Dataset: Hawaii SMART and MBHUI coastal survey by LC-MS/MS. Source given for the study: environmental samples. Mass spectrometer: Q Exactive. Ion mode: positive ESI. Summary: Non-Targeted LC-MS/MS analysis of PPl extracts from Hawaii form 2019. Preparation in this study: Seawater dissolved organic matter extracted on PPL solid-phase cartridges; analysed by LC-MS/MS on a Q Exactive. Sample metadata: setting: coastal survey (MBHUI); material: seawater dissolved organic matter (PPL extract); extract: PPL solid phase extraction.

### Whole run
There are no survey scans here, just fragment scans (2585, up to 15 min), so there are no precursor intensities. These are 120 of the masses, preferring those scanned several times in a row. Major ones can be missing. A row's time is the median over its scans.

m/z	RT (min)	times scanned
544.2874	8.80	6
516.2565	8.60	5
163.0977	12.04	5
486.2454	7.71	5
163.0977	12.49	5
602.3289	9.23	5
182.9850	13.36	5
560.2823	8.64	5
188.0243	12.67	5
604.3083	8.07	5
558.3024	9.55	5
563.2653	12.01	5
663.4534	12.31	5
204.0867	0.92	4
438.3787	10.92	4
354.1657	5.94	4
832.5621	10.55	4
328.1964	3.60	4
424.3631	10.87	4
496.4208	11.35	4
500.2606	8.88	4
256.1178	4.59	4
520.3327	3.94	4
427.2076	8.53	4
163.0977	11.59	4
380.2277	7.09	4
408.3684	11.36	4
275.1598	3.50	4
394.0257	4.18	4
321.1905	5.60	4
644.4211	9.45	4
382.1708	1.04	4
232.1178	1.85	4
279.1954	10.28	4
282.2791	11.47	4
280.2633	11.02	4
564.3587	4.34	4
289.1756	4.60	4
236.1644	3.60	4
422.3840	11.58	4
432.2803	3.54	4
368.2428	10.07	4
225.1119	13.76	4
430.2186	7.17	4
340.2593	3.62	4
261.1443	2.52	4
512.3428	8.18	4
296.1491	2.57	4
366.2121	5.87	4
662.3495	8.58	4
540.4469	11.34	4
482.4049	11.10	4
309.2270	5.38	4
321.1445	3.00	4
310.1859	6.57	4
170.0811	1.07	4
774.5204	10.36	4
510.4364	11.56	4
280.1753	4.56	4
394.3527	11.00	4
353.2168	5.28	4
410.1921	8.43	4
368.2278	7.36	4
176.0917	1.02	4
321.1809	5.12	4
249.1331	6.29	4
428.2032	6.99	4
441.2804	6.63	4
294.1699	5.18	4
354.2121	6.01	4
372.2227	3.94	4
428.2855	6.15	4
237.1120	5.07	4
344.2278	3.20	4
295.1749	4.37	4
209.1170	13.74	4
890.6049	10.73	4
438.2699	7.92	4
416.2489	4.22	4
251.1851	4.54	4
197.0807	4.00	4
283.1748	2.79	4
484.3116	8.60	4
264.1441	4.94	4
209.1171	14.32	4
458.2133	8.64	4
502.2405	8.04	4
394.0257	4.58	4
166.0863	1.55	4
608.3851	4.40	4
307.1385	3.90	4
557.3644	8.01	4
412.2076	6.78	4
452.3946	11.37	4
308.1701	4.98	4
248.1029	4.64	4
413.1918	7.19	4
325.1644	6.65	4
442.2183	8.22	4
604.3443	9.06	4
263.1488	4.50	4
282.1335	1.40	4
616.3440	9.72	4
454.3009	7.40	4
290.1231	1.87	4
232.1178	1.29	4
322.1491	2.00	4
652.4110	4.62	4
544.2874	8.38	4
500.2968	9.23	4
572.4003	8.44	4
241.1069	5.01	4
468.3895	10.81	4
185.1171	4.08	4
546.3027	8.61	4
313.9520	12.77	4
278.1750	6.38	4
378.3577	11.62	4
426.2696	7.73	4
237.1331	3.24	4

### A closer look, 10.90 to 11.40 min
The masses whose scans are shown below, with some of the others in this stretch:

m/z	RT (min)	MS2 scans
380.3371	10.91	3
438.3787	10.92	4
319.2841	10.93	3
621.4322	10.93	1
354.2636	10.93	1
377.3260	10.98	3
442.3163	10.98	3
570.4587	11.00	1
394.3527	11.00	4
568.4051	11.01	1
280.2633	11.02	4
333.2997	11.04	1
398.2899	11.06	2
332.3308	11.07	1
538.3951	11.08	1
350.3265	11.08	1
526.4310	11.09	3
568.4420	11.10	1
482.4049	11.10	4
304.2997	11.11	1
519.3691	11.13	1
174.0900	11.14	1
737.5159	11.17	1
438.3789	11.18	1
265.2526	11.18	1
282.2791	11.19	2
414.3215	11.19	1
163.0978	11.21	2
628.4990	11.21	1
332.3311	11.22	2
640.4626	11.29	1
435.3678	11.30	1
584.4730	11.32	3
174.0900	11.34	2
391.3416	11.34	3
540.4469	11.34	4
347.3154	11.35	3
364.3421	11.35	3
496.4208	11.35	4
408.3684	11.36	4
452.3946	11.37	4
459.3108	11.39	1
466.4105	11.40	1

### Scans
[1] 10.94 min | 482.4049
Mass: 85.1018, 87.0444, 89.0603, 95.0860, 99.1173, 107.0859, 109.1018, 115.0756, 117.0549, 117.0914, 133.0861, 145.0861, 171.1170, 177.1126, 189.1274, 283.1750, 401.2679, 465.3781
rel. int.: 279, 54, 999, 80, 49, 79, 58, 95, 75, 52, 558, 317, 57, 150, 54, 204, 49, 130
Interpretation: Likely formula C25H52O7 ([M+NH4]+, ion C25H56NO7+). Class: Organooxygen compounds.
Peaks:
- m/z 189.1274 C13H17O+
- m/z 171.1170 C13H15+
- m/z 145.0861 C7H13O3+
- m/z 117.0914 C6H13O2+
- m/z 117.0549 C5H9O3+
- m/z 115.0756 C6H11O2+
- m/z 109.1018 C8H13+
- m/z 107.0859 C8H11+
- m/z 99.1173 C7H15+
- m/z 95.0860 C7H11+
- m/z 87.0444 C4H7O2+
- m/z 85.1018 C6H13+

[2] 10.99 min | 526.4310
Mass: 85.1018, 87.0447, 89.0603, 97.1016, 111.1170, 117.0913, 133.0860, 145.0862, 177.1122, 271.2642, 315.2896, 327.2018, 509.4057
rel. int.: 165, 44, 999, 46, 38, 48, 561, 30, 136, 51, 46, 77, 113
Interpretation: Likely formula C27H56O8 ([M+NH4]+, ion C27H60NO8+). Class: Organooxygen compounds.
Peaks:
- m/z 509.4057 C27H57O8+
- m/z 327.2018 C14H31O8+
- m/z 271.2642 C17H35O2+
- m/z 117.0913 C6H13O2+
- m/z 97.1016 C7H13+
- m/z 87.0447 C4H7O2+
- m/z 85.1018 C6H13+
Structure candidates for C27H56O8 [M+NH4]+, most likely first:
- CCCCCCCCCCCCCOCCOCCOCCOCCOCCOCCOCCO (0.19)
- CCCCCCCCCCCC(C)OCCOCCOCCOCCOCCOCCOCCO (in silico) (0.10)
- none of these (0.71)

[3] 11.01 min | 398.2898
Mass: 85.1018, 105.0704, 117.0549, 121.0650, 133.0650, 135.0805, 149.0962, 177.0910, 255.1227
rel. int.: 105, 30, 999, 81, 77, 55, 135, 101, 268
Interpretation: Likely formula C22H36O5 ([M+NH4]+, ion C22H40NO5+). Class: Phenol ethers.
Peaks:
- m/z 255.1227 C13H19O5+
- m/z 177.0910 C11H13O2+
- m/z 149.0962 C10H13O+
- m/z 135.0805 C9H11O+
- m/z 133.0650 C9H9O+
- m/z 121.0650 C8H9O+
- m/z 117.0549 C5H9O3+
- m/z 85.1018 C6H13+

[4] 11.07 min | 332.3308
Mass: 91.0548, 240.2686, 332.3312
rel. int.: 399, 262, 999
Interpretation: [M]+ of C23H42N; a weak lead is Benzyl-dimethyl-tetradecylammonium, CCCCCCCCCCCCCC[N+](C)(C)Cc1ccccc1 or something close to it. Class: Benzene and substituted derivatives.
Peaks:
- m/z 332.3312 precursor
- m/z 240.2686 C16H34N+
- m/z 91.0548 C7H7+
Structure candidates for C23H42N [M]+, most likely first:
- Benzyl-dimethyl-tetradecylammonium, CCCCCCCCCCCCCC[N+](C)(C)Cc1ccccc1 (0.32)
- none of these (0.68)

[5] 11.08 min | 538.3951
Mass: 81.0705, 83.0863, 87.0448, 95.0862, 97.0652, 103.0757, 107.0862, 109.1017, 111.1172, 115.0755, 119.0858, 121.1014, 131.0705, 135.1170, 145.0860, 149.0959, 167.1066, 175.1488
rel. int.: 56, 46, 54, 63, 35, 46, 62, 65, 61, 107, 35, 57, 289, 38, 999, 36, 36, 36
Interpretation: Formula candidates: C27H56NO9+ 0.69. The first would be C27H52O9 as [M+NH4]+. If C27H56NO9+: fragment formulas: 145.0860 C7H13O3+, 131.0705 C6H11O3+, 121.1014 C9H13+, 115.0755 C6H11O2+, 111.1172 C8H15+, 109.1017 C8H13+, 107.0862 C8H11+, 103.0757 C5H11O2+, 95.0862 C7H11+, 87.0448 C4H7O2+, 83.0863 C6H11+, 81.0705 C6H9+.

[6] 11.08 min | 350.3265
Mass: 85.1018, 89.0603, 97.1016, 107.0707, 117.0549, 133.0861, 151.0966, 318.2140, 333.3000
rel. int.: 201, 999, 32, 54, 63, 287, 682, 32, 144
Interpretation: [M+NH4]+ of C19H40O4; a weak lead is 2-[2-(2-tridecoxyethoxy)ethoxy]ethanol, CCCCCCCCCCCCCOCCOCCOCCO or something close to it. Class: Organooxygen compounds.
Peaks:
- m/z 151.0966 C6H15O4+
- m/z 117.0549 C5H9O3+
- m/z 107.0707 C4H11O3+
- m/z 85.1018 C6H13+

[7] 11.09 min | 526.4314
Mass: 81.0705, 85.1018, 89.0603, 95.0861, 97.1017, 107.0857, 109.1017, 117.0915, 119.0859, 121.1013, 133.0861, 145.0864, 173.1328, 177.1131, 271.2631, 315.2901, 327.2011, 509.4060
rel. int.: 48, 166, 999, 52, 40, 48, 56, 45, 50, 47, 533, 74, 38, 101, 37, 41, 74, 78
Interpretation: Likely formula C27H56O8 ([M+NH4]+, ion C27H60NO8+). Class: Organooxygen compounds.
Peaks:
- m/z 509.4060 C27H57O8+
- m/z 145.0864 C7H13O3+
- m/z 121.1013 C9H13+
- m/z 119.0859 C9H11+
- m/z 117.0915 C6H13O2+
- m/z 109.1017 C8H13+
- m/z 107.0857 C8H11+
- m/z 97.1017 C7H13+
- m/z 95.0861 C7H11+
- m/z 85.1018 C6H13+
- m/z 81.0705 C6H9+
Structure candidates for C27H56O8 [M+NH4]+, most likely first:
- CCCCCCCCCCCCCOCCOCCOCCOCCOCCOCCOCCO (0.19)
- CCCCCCCCCCCC(C)OCCOCCOCCOCCOCCOCCOCCO (in silico) (0.10)
- none of these (0.71)

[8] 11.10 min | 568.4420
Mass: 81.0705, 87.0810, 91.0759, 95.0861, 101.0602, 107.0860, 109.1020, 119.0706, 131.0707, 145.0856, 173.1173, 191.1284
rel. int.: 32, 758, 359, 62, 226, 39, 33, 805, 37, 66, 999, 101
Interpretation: Formula candidates: C29H62NO9+ 0.82. The first would be C29H58O9 as [M+NH4]+. If C29H62NO9+: assigned product ions: 191.1284 C9H19O4+, 173.1173 C9H17O3+, 145.0856 C7H13O3+, 119.0706 C5H11O3+, 101.0602 C5H9O2+, 95.0861 C7H11+, 91.0759 C4H11O2+, 87.0810 C5H11O+.

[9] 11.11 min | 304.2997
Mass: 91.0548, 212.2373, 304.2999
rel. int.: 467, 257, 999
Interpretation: Composition C21H38N+; not identified further. Class: Benzene and substituted derivatives.
Peaks:
- m/z 304.2999 precursor
- m/z 212.2373 C14H30N+
- m/z 91.0548 C7H7+

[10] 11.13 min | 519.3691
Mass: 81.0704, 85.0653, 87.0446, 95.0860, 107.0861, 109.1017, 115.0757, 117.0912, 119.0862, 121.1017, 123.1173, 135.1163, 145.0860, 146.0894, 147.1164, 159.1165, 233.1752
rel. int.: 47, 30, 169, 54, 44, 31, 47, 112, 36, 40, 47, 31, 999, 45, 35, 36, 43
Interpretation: Formula candidates: C31H51O6+ 0.26. By mass alone: 145.0860 C7H13O3+, 117.0912 C6H13O2+, 95.0860 C7H11+, 87.0446 C4H7O2+.

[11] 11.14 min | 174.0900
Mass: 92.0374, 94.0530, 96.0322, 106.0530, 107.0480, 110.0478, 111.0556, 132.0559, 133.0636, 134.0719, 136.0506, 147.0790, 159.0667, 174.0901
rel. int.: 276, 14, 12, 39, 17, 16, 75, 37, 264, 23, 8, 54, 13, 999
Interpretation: Mass differences fit HCN to 147.0790. By mass alone: 134.0719 C7H8N3+, 132.0559 C7H6N3+.

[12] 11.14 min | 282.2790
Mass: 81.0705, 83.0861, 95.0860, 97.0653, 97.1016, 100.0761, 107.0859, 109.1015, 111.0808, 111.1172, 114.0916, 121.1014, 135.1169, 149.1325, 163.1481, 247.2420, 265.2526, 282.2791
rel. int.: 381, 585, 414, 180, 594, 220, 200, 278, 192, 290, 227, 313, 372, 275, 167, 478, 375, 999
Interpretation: Tentatively the lipid FA 18:1 amide (C18H35NO, [M+H]+).
Peaks:
- m/z 282.2791 precursor
- m/z 265.2526 C18H33O+
- m/z 247.2420 C18H31+
- m/z 149.1325 C11H17+
- m/z 135.1169 C10H15+
- m/z 121.1014 C9H13+
- m/z 114.0916 C6H12NO+
- m/z 111.1172 C8H15+
- m/z 111.0808 C7H11O+
- m/z 109.1015 C8H13+
- m/z 107.0859 C8H11+
- m/z 100.0761 C5H10NO+
- m/z 97.1016 C7H13+
- m/z 97.0653 C6H9O+
- m/z 95.0860 C7H11+
- m/z 83.0861 C6H11+
- m/z 81.0705 C6H9+

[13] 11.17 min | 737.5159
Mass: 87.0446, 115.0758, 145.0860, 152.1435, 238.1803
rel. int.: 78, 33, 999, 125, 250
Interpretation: Formula candidates: C37H73N2O12+ 0.27. By mass alone: 152.1435 C10H18N+, 145.0860 C7H13O3+, 87.0446 C4H7O2+.

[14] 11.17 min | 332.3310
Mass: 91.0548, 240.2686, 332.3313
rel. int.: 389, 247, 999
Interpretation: [M]+ of C23H42N; a weak lead is Benzyl-dimethyl-tetradecylammonium, CCCCCCCCCCCCCC[N+](C)(C)Cc1ccccc1 or something close to it. Class: Benzene and substituted derivatives.
Peaks:
- m/z 332.3313 precursor
- m/z 240.2686 C16H34N+
- m/z 91.0548 C7H7+
Structure candidates for C23H42N [M]+, most likely first:
- Benzyl-dimethyl-tetradecylammonium, CCCCCCCCCCCCCC[N+](C)(C)Cc1ccccc1 (0.38)
- none of these (0.62)

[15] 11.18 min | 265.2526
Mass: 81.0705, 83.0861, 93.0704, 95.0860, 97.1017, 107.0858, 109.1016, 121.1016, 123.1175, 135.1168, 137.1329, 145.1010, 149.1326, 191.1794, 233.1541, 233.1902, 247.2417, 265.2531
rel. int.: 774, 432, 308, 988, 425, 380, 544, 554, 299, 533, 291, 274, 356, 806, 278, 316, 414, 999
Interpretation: Comes out with scan 12, and the two masses fit one molecule, C18H35NO, as [M+H]+ there and [M+H-NH3]+ here. The ion is then C18H33O+.
Peaks:
- m/z 265.2531 precursor
- m/z 191.1794 C14H23+
- m/z 149.1326 C11H17+
- m/z 137.1329 C10H17+
- m/z 135.1168 C10H15+
- m/z 123.1175 C9H15+
- m/z 121.1016 C9H13+
- m/z 109.1016 C8H13+
- m/z 107.0858 C8H11+
- m/z 97.1017 C7H13+
- m/z 95.0860 C7H11+
- m/z 93.0704 C7H9+
- m/z 83.0861 C6H11+
- m/z 81.0705 C6H9+

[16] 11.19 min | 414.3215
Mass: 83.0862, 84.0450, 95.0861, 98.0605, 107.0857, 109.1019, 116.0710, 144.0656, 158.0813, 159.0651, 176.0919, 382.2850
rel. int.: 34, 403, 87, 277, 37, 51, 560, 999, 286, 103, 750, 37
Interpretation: Likely formula C23H43NO5 ([M+H]+, ion C23H44NO5+). Class: Carboxylic acids and derivatives.
Peaks:
- m/z 176.0919 C7H14NO4+
- m/z 159.0651 C7H11O4+
- m/z 158.0813 C7H12NO3+
- m/z 144.0656 C6H10NO3+
- m/z 116.0710 C5H10NO2+
- m/z 109.1019 C8H13+
- m/z 98.0605 C5H8NO+
- m/z 95.0861 C7H11+
- m/z 84.0450 C4H6NO+

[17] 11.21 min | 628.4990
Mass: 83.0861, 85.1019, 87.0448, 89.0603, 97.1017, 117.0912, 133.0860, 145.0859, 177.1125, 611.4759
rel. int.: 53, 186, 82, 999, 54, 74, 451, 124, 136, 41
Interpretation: [M+NH4]+ of C32H66O10; a weak lead is CCCCCCCCCCCCCCOCCOCCOCCOCCOCCOCCOCCOCCOCCO or something close to it. Class: Organooxygen compounds.
Peaks:
- m/z 611.4759 C32H67O10+
- m/z 177.1125 C8H17O4+
- m/z 145.0859 C7H13O3+
- m/z 133.0860 C6H13O3+
- m/z 117.0912 C6H13O2+
- m/z 97.1017 C7H13+
- m/z 89.0603 C4H9O2+
- m/z 87.0448 C4H7O2+
- m/z 85.1019 C6H13+
- m/z 83.0861 C6H11+

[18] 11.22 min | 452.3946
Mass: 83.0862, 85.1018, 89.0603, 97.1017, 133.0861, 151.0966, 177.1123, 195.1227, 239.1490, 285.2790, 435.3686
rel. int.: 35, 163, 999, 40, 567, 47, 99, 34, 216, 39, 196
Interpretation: [M+NH4]+ of C24H50O6; probably CCCCCCCCCCCCCCOCCOCCOCCOCCOCCO or a near isomer. Class: Organooxygen compounds.
Peaks:
- m/z 435.3686 C24H51O6+
- m/z 239.1490 C10H23O6+
- m/z 151.0966 C6H15O4+
- m/z 85.1018 C6H13+

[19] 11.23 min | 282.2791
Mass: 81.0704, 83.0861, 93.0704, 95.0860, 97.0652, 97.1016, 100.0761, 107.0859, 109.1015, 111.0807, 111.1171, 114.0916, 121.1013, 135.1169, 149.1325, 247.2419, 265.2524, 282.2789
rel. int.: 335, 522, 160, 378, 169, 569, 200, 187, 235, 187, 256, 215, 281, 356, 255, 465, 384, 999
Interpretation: Tentatively the lipid FA 18:1 amide (C18H35NO, [M+H]+).
Peaks:
- m/z 282.2789 precursor
- m/z 265.2524 C18H33O+
- m/z 247.2419 C18H31+
- m/z 149.1325 C11H17+
- m/z 135.1169 C10H15+
- m/z 121.1013 C9H13+
- m/z 114.0916 C6H12NO+
- m/z 111.1171 C8H15+
- m/z 111.0807 C7H11O+
- m/z 109.1015 C8H13+
- m/z 107.0859 C8H11+
- m/z 100.0761 C5H10NO+
- m/z 97.1016 C7H13+
- m/z 97.0652 C6H9O+
- m/z 95.0860 C7H11+
- m/z 93.0704 C7H9+
- m/z 83.0861 C6H11+
- m/z 81.0704 C6H9+

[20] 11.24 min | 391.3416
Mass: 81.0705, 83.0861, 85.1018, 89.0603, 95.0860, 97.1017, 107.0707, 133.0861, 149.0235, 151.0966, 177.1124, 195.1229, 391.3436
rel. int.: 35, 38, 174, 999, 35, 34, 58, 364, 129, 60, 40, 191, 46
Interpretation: Composition C22H47O5+; not identified further. Class: Organooxygen compounds.
Peaks:
- m/z 391.3436 precursor
- m/z 195.1229 C8H19O5+
- m/z 151.0966 C6H15O4+
- m/z 107.0707 C4H11O3+
- m/z 85.1018 C6H13+

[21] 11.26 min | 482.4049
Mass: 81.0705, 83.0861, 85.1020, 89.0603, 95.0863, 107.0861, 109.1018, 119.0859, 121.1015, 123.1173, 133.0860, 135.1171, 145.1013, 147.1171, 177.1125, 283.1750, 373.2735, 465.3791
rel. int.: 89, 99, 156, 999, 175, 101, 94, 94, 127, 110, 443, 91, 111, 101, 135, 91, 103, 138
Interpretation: Likely formula C25H52O7 ([M+NH4]+, ion C25H56NO7+). Class: Organooxygen compounds. This scan alone may not settle the call.
Peaks:
- m/z 465.3791 C25H53O7+
- m/z 147.1171 C11H15+
- m/z 145.1013 C11H13+
- m/z 135.1171 C10H15+
- m/z 123.1173 C9H15+
- m/z 121.1015 C9H13+
- m/z 119.0859 C9H11+
- m/z 109.1018 C8H13+
- m/z 107.0861 C8H11+
- m/z 95.0863 C7H11+
- m/z 85.1020 C6H13+
- m/z 83.0861 C6H11+
- m/z 81.0705 C6H9+

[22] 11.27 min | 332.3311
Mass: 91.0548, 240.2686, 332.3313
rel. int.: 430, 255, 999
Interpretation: [M]+ of C23H42N; a weak lead is Benzyl-dimethyl-tetradecylammonium, CCCCCCCCCCCCCC[N+](C)(C)Cc1ccccc1 or something close to it. Class: Benzene and substituted derivatives.
Peaks:
- m/z 332.3313 precursor
- m/z 240.2686 C16H34N+
- m/z 91.0548 C7H7+
Structure candidates for C23H42N [M]+, most likely first:
- Benzyl-dimethyl-tetradecylammonium, CCCCCCCCCCCCCC[N+](C)(C)Cc1ccccc1 (0.32)
- none of these (0.68)

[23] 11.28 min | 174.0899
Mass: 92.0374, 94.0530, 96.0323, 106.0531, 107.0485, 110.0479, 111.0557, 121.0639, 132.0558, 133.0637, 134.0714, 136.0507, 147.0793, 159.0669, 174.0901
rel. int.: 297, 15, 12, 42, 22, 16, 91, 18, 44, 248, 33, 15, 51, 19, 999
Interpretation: Mass differences fit HCN to 147.0793. By mass alone: 159.0669 C8H7N4+, 134.0714 C7H8N3+, 132.0558 C7H6N3+.

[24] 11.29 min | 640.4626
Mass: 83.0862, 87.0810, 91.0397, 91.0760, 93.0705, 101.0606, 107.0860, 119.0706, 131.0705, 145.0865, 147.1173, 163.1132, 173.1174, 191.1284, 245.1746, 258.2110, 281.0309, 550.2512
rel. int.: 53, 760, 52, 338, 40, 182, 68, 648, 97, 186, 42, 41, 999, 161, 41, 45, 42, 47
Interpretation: By mass alone: 173.1174 C9H17O3+, 145.0865 C7H13O3+, 131.0705 C6H11O3+, 119.0706 C5H11O3+, 107.0860 C8H11+, 91.0760 C4H11O2+, 91.0397 C3H7O3+, 87.0810 C5H11O+, 83.0862 C6H11+.

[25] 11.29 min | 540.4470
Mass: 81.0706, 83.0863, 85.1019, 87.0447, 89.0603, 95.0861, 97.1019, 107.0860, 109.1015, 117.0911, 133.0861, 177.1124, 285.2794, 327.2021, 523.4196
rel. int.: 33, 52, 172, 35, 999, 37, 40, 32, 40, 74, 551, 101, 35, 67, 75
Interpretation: [M+NH4]+ of C28H58O8; a weak lead is CCCCCCCCCCCCCCOCCOCCOCCOCCOCCOCCOCCO or something close to it. Class: Organooxygen compounds.
Peaks:
- m/z 327.2021 C14H31O8+
- m/z 117.0911 C6H13O2+
- m/z 97.1019 C7H13+
- m/z 85.1019 C6H13+
- m/z 83.0863 C6H11+

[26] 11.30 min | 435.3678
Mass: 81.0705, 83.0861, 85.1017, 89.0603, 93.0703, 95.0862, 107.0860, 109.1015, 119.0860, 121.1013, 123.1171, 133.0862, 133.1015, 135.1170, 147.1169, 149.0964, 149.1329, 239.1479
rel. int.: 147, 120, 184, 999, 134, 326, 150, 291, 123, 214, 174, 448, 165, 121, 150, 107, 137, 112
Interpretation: Elutes with scan 18, and together they fit one molecule, C24H50O6, as [M+NH4]+ there and [M+H]+ here. The ion is then C24H51O6+.
Peaks:
- m/z 149.1329 C11H17+
- m/z 149.0964 C10H13O+
- m/z 147.1169 C11H15+
- m/z 135.1170 C10H15+
- m/z 133.1015 C10H13+
- m/z 123.1171 C9H15+
- m/z 121.1013 C9H13+
- m/z 119.0860 C9H11+
- m/z 109.1015 C8H13+
- m/z 107.0860 C8H11+
- m/z 95.0862 C7H11+
- m/z 93.0703 C7H9+
- m/z 85.1017 C6H13+
- m/z 83.0861 C6H11+
- m/z 81.0705 C6H9+

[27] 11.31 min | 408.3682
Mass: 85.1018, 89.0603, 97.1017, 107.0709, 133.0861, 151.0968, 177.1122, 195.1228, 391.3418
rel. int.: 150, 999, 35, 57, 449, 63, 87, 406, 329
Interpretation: [M+NH4]+ of C22H46O5; a weak lead is 2-[2-[2-(2-tetradecoxyethoxy)ethoxy]ethoxy]ethanol, CCCCCCCCCCCCCCOCCOCCOCCOCCO or something close to it. Class: Organooxygen compounds.
Peaks:
- m/z 195.1228 C8H19O5+
- m/z 151.0968 C6H15O4+
- m/z 107.0709 C4H11O3+
- m/z 85.1018 C6H13+

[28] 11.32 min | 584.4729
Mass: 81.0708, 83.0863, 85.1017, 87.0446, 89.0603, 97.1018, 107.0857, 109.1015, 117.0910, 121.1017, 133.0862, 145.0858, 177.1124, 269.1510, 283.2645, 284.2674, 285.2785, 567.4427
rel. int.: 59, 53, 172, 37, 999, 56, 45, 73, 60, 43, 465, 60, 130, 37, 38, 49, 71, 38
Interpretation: [M+NH4]+ of C30H62O9; a weak lead is CCCCCCCCCCCCCCOCCOCCOCCOCCOCCOCCOCCOCCO or something close to it. Class: Organooxygen compounds.
Peaks:
- m/z 177.1124 C8H17O4+
- m/z 145.0858 C7H13O3+
- m/z 133.0862 C6H13O3+
- m/z 121.1017 C9H13+
- m/z 117.0910 C6H13O2+
- m/z 109.1015 C8H13+
- m/z 107.0857 C8H11+
- m/z 97.1018 C7H13+
- m/z 89.0603 C4H9O2+
- m/z 85.1017 C6H13+
- m/z 83.0863 C6H11+
- m/z 81.0708 C6H9+

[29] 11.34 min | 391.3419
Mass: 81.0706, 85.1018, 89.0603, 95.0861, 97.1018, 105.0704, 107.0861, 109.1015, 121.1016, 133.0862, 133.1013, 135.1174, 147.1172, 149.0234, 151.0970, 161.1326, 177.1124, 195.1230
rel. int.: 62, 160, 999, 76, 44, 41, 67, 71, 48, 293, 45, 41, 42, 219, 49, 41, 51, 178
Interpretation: Elutes with scan 27, and the two masses fit one molecule, C22H46O5, as [M+NH4]+ there and [M+H]+ here. [M+H]+ of C22H46O5; a weak lead is 2-[2-[2-(2-tetradecoxyethoxy)ethoxy]ethoxy]ethanol, CCCCCCCCCCCCCCOCCOCCOCCOCCO or something close to it. Class: Organooxygen compounds.
Peaks:
- m/z 195.1230 C8H19O5+
- m/z 161.1326 C12H17+
- m/z 151.0970 C6H15O4+
- m/z 147.1172 C11H15+
- m/z 135.1174 C10H15+
- m/z 133.1013 C10H13+
- m/z 121.1016 C9H13+
- m/z 109.1015 C8H13+
- m/z 107.0861 C8H11+
- m/z 105.0704 C8H9+
- m/z 97.1018 C7H13+
- m/z 95.0861 C7H11+
- m/z 85.1018 C6H13+
- m/z 81.0706 C6H9+

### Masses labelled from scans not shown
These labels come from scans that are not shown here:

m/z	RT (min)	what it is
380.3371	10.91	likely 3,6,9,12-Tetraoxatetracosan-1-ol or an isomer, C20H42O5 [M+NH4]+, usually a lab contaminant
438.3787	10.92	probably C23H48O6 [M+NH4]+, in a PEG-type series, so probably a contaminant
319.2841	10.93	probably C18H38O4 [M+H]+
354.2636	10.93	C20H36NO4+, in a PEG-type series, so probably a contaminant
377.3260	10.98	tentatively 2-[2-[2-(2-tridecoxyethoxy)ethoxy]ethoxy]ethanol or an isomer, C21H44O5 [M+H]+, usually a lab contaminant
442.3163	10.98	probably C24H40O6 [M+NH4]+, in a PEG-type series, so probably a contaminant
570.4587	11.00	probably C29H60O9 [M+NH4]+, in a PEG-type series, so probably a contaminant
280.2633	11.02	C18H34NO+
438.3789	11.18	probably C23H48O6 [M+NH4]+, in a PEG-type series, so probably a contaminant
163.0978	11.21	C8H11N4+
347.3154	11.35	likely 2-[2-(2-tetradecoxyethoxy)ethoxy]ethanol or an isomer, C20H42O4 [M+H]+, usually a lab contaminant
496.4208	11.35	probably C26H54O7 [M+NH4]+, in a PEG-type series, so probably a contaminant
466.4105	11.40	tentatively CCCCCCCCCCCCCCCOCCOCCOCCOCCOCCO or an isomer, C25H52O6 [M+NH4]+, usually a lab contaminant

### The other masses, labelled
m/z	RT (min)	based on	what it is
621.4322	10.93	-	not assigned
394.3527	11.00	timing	probably [M+NH4]+ of the molecule that gives 377.3260 (C21H44O5), usually a lab contaminant
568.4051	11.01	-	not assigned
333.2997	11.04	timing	probably [M+H]+ of the molecule that gives 350.3265 (tentatively 2-[2-(2-tridecoxyethoxy)ethoxy]ethanol or an isomer), usually a lab contaminant
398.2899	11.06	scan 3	probably C22H36O5 [M+NH4]+, in a PEG-type series, so probably a contaminant
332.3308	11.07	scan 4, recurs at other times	tentatively Benzyl-dimethyl-tetradecylammonium or an isomer, C23H42N [M]+, usually a lab contaminant (perhaps background, or a peak's tail)
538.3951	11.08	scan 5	not assigned
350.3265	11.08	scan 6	tentatively 2-[2-(2-tridecoxyethoxy)ethoxy]ethanol or an isomer, C19H40O4 [M+NH4]+, usually a lab contaminant
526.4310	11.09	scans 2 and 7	probably C27H56O8 [M+NH4]+, in a PEG-type series, so probably a contaminant
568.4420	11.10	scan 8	not assigned
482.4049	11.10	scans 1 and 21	probably C25H52O7 [M+NH4]+, in a PEG-type series, so probably a contaminant
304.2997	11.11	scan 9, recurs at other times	C21H38N+ (perhaps background, or a peak's tail)
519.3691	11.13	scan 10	not assigned
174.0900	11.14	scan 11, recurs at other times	not assigned (perhaps background, or a peak's tail)
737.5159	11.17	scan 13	not assigned
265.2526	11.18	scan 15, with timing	probably [M+H-NH3]+ of the molecule that gives 282.2791 (tentatively FA 18:1 amide), usually a lab contaminant
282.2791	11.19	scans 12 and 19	tentatively FA 18:1 amide, C18H35NO [M+H]+, usually a lab contaminant
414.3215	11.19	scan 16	probably C23H43NO5 [M+H]+, in a PEG-type series, so probably a contaminant
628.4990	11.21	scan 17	tentatively CCCCCCCCCCCCCCOCCOCCOCCOCCOCCOCCOCCOCCOCCO or an isomer, C32H66O10 [M+NH4]+, usually a lab contaminant
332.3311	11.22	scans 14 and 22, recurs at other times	tentatively Benzyl-dimethyl-tetradecylammonium or an isomer, C23H42N [M]+, usually a lab contaminant (perhaps background, or a peak's tail)
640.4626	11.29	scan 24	not assigned
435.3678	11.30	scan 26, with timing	probably [M+H]+ of the molecule that gives 452.3946 (likely CCCCCCCCCCCCCCOCCOCCOCCOCCOCCO or an isomer), usually a lab contaminant
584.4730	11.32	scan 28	tentatively CCCCCCCCCCCCCCOCCOCCOCCOCCOCCOCCOCCOCCO or an isomer, C30H62O9 [M+NH4]+, usually a lab contaminant
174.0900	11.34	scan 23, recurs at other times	not assigned (perhaps background, or a peak's tail)
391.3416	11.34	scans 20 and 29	tentatively 2-[2-[2-(2-tetradecoxyethoxy)ethoxy]ethoxy]ethanol or an isomer, C22H46O5 [M+H]+, usually a lab contaminant
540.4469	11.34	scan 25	tentatively CCCCCCCCCCCCCCOCCOCCOCCOCCOCCOCCOCCO or an isomer, C28H58O8 [M+NH4]+, usually a lab contaminant
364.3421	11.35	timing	probably [M+NH4]+ of the molecule that gives 347.3154 (likely 2-[2-(2-tetradecoxyethoxy)ethoxy]ethanol or an isomer), usually a lab contaminant
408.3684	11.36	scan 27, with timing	probably [M+NH4]+ of the molecule that gives 391.3416 (C22H46O5), usually a lab contaminant
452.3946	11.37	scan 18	likely CCCCCCCCCCCCCCOCCOCCOCCOCCOCCO or an isomer, C24H50O6 [M+NH4]+, usually a lab contaminant
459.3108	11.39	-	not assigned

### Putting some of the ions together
- At 10.98 min, 2 masses probably come from one molecule, tentatively 2-[2-[2-(2-tridecoxyethoxy)ethoxy]ethoxy]ethanol or an isomer (C21H44O5), usually a lab contaminant: 377.3260 [M+H]+ and 394.3527 [M+NH4]+.
- At 11.08 min, 2 masses probably come from one molecule, tentatively 2-[2-(2-tridecoxyethoxy)ethoxy]ethanol or an isomer (C19H40O4), usually a lab contaminant: 350.3265 [M+NH4]+ and 333.2997 [M+H]+.
- At 11.19 min, 2 masses probably come from one molecule, tentatively FA 18:1 amide (C18H35NO), usually a lab contaminant: 282.2791 [M+H]+ and 265.2526 [M+H-NH3]+.
- At 11.34 min, 2 masses probably come from one molecule, tentatively 2-[2-[2-(2-tetradecoxyethoxy)ethoxy]ethoxy]ethanol or an isomer (C22H46O5), usually a lab contaminant: 391.3416 [M+H]+ and 408.3684 [M+NH4]+.
- At 11.35 min, 2 masses probably come from one molecule, likely 2-[2-(2-tetradecoxyethoxy)ethoxy]ethanol or an isomer (C20H42O4), usually a lab contaminant: 347.3154 [M+H]+ and 364.3421 [M+NH4]+.
- At 11.37 min, 2 masses probably come from one molecule, likely CCCCCCCCCCCCCCOCCOCCOCCOCCOCCO or an isomer (C24H50O6), usually a lab contaminant: 452.3946 [M+NH4]+ and 435.3678 [M+H]+.